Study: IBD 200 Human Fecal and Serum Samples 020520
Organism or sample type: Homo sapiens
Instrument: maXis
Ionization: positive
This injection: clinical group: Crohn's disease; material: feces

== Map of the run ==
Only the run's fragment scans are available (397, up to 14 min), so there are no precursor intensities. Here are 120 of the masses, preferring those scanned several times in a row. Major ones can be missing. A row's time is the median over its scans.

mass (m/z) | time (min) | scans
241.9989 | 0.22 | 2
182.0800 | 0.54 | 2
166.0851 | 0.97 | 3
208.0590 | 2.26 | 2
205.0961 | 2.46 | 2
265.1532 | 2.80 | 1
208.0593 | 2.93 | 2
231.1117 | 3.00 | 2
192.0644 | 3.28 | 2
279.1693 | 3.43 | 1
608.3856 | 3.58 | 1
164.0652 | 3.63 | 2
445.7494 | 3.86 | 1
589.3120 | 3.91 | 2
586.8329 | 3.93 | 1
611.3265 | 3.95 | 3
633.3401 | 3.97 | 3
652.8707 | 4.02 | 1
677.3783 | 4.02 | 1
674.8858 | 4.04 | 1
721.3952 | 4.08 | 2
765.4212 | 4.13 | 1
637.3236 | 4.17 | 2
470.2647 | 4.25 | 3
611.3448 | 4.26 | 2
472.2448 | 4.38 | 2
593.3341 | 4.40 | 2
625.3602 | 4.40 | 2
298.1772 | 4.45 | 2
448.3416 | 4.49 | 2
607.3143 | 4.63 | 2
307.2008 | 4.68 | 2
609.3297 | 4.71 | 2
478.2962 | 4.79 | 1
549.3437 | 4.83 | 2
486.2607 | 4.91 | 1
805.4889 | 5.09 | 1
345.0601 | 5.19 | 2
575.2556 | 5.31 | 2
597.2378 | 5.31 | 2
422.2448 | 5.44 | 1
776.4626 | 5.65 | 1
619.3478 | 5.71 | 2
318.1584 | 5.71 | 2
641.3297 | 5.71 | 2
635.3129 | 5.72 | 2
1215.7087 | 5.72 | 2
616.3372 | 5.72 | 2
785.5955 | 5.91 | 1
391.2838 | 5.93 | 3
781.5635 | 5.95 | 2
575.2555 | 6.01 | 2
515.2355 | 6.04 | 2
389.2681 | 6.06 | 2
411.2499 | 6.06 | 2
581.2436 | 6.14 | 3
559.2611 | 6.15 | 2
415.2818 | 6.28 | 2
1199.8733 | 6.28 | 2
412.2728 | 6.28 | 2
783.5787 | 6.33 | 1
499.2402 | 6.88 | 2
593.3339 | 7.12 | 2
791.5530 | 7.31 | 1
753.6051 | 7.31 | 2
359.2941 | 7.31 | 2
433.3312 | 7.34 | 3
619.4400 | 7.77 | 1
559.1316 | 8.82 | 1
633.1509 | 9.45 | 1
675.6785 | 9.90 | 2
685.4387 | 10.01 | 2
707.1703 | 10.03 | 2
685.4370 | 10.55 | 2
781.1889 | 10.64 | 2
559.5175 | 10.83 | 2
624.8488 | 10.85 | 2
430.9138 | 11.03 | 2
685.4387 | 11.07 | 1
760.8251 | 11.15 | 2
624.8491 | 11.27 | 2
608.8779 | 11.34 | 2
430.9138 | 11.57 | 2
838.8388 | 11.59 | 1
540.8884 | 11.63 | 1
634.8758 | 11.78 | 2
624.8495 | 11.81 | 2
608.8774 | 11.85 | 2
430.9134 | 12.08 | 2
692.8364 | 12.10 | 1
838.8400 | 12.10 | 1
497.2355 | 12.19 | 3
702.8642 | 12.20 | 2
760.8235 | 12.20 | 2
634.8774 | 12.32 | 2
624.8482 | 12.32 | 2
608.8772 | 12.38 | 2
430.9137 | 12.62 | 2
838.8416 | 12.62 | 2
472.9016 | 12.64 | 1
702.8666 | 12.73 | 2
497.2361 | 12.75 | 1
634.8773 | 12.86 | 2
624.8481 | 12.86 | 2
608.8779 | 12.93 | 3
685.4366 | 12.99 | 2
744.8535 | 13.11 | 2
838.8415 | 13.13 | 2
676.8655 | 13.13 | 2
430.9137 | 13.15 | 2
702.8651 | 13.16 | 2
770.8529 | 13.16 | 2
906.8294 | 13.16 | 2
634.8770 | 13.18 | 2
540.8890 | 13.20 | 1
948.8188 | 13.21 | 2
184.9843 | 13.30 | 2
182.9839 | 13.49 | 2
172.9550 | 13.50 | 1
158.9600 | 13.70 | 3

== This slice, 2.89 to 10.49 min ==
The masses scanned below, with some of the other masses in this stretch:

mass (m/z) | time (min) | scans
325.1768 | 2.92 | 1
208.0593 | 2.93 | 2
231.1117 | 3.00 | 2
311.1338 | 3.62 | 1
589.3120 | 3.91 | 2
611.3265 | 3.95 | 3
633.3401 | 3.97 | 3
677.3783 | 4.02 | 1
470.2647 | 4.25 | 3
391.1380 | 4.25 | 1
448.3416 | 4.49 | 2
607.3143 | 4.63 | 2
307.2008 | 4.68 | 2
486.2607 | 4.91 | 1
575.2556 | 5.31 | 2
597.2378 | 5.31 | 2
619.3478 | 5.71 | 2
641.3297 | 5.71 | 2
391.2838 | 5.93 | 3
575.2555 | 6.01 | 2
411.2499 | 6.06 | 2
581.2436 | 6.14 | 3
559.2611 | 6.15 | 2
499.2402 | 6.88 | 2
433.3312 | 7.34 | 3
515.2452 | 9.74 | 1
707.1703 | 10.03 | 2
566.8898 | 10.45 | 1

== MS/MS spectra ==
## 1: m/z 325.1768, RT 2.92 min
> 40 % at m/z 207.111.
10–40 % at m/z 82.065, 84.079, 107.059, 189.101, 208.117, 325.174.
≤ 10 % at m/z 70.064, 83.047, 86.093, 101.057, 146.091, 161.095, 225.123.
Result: Low-mass fragments fit 84.079 C5H10N+, 82.065 C5H8N+.

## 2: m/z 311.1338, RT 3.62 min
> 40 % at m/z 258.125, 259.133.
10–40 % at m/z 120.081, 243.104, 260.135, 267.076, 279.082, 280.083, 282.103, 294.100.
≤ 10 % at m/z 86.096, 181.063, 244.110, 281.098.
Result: Likely Desloratadine, Clc1ccc2c(c1)CCc1cccnc1C2=C1CCNCC1 (C19H19ClN2, [M+H]+). (p = 0.79).
Chance of each structure for C19H19ClN2 [M+H]+: 0.79 Desloratadine, Clc1ccc2c(c1)CCc1cccnc1C2=C1CCNCC1; 0.04 Clc1ccc2c(c1)CCc1ccncc1C2=C1CCNCC1; 0.17 none of these
Peak formulas, by exact mass: 86.096 C5H12N+; 120.081 C8H10N+; 282.103 C18H17ClN+; 294.100 C19H17ClN+

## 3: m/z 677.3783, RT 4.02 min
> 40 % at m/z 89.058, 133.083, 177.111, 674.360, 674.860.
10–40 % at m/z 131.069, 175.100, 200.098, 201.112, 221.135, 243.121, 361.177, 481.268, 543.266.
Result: Low-mass fragments fit 89.058 C4H9O2+.

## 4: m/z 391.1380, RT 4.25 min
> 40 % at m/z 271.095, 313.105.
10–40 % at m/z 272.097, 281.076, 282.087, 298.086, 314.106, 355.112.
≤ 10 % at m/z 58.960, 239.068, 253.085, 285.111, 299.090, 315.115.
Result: Ion C20H23O8+, likely [M+H]+ of C20H22O8; structure open. (p = 0.83).
Chance of each structure for C20H22O8 [M+H]+: 0.30 COc1cc(CCC(=O)O)cc(-c2cc(CCC(=O)O)cc(OC)c2O)c1O; 0.04 COc1ccc(-c2c(CCC(=O)O)cc(OC)c(OC)c2OC)c(C(=O)O)c1; 0.66 none of these
Peak formulas, by exact mass: 239.068 C15H11O3+; 253.085 C16H13O3+; 271.095 C16H15O4+; 281.076 C17H13O4+; 285.111 C17H17O4+; 299.090 C17H15O5+; 313.105 C18H17O5+; 355.112 C20H19O6+

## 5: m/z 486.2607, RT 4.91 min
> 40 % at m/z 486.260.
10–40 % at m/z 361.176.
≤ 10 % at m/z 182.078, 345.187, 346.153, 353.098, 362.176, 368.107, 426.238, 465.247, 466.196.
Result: Ion formula probably C26H41KNO5+. This ion alone may not settle the call. (p = 0.66).
Peak formulas, by exact mass: 361.176 C19H30KO4+; 426.238 C24H37KNO3+; 486.260 C26H41KNO5+ (precursor)

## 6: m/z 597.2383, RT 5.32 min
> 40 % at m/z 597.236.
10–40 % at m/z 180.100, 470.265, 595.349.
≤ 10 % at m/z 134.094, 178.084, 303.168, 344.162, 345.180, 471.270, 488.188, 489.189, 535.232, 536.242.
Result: Likely para-Hydroxyatorvastatin, CC(C)c1c(C(=O)Nc2ccc(O)cc2)c(-c2ccccc2)c(-c2ccc(F)cc2)n1CCC(O)CC(O)CC(=O)O (C33H35FN2O6, [M+Na]+). (p = 0.78). Likely class: Pyrroles. This ion alone may not settle the call.
Peak formulas, by exact mass: 535.232 C32H33FN2NaO3+; 597.236 C33H35FN2NaO6+ (precursor)

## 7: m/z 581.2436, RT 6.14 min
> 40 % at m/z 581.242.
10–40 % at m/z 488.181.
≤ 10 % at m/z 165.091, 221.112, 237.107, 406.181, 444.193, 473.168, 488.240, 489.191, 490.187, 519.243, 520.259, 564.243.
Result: Ion formula probably C33H35FN2NaO5+. (p = 0.58). Likely class: Pyrroles.
Peak formulas, by exact mass: 519.243 C32H33FN2NaO2+; 581.242 C33H35FN2NaO5+ (precursor)

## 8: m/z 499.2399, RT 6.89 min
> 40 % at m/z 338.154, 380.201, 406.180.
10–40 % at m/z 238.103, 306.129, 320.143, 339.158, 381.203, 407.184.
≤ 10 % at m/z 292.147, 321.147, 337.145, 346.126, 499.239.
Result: [M+H]+ of C31H31FN2O3; best candidate, uncertain: CC(C)c1c(C(=O)Nc2ccccc2)c(-c2ccccc2)c(-c2ccc(F)cc2)n1CCCCC(=O)O. A better scan would help confirm this. (p = 0.57).
Chance of each structure for C31H31FN2O3 [M+H]+: 0.57 CC(C)c1c(C(=O)Nc2ccccc2)c(-c2ccccc2)c(-c2ccc(F)cc2)n1CCCCC(=O)O; 0.43 none of these
Peak formulas, by exact mass: 238.103 C16H13FN+; 292.147 C20H19FN+; 306.129 C20H17FNO+; 499.239 C31H32FN2O3+ (precursor)

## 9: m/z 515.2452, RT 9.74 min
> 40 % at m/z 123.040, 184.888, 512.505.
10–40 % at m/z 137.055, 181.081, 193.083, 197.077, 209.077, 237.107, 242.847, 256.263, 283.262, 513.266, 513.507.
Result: Ion formula probably C21H35N6O9+. The call may need more than this one scan. (p = 0.71)

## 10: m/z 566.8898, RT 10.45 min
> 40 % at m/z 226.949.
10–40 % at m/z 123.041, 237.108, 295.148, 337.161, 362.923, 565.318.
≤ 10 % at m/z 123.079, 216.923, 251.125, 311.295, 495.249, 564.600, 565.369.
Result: Reads as salt cluster ion. A better scan would help confirm this. (p = 0.62)

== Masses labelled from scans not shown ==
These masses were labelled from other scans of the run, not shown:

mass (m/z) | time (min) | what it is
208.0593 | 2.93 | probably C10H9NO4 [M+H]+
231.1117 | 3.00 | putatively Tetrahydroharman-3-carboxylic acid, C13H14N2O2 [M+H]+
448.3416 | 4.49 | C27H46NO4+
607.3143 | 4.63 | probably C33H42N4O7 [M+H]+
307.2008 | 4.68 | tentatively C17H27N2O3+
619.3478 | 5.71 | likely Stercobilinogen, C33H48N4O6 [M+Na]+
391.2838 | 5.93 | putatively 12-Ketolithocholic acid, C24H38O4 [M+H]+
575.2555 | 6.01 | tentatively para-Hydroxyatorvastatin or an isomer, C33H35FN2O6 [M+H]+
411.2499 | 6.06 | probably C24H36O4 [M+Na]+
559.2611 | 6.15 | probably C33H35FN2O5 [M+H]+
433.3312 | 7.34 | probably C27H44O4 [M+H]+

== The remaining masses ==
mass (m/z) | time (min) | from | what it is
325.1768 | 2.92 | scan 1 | unlabelled
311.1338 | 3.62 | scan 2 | likely Desloratadine, C19H19ClN2 [M+H]+
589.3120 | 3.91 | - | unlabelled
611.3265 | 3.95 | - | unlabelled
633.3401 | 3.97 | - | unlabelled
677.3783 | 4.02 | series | probably a PEG-type polymer or detergent, one of a series with steps of C2H4O
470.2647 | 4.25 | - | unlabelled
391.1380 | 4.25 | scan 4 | probably C20H22O8 [M+H]+
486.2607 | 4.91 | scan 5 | tentatively C26H41KNO5+
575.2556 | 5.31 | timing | probably [M+H]+ of the molecule that gives 597.2378 (likely para-Hydroxyatorvastatin)
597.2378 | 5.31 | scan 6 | likely para-Hydroxyatorvastatin, C33H35FN2O6 [M+Na]+
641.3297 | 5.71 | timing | probably [M+2Na-H]+ of the molecule that gives 619.3478 (likely Stercobilinogen)
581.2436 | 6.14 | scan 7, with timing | probably [M+Na]+ of the molecule that gives 559.2611 (C33H35FN2O5)
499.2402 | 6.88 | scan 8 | tentatively CC(C)c1c(C(=O)Nc2ccccc2)c(-c2ccccc2)c(-c2ccc(F)cc2)n1CCCCC(=O)O, C31H31FN2O3 [M+H]+
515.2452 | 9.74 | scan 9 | tentatively C21H35N6O9+
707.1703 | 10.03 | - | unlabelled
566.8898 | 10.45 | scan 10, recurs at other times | probably a salt cluster ion (perhaps background, or a peak's tail)

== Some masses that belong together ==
- At 5.31 min, 2 masses probably come from one molecule, likely para-Hydroxyatorvastatin (C33H35FN2O6): 597.2378 [M+Na]+ and 575.2556 [M+H]+.
- At 5.71 min, 2 masses probably come from one molecule, likely Stercobilinogen (C33H48N4O6): 619.3478 [M+Na]+ and 641.3297 [M+2Na-H]+.
- At 6.15 min, 2 masses probably come from one molecule, C33H35FN2O5: 559.2611 [M+H]+ and 581.2436 [M+Na]+.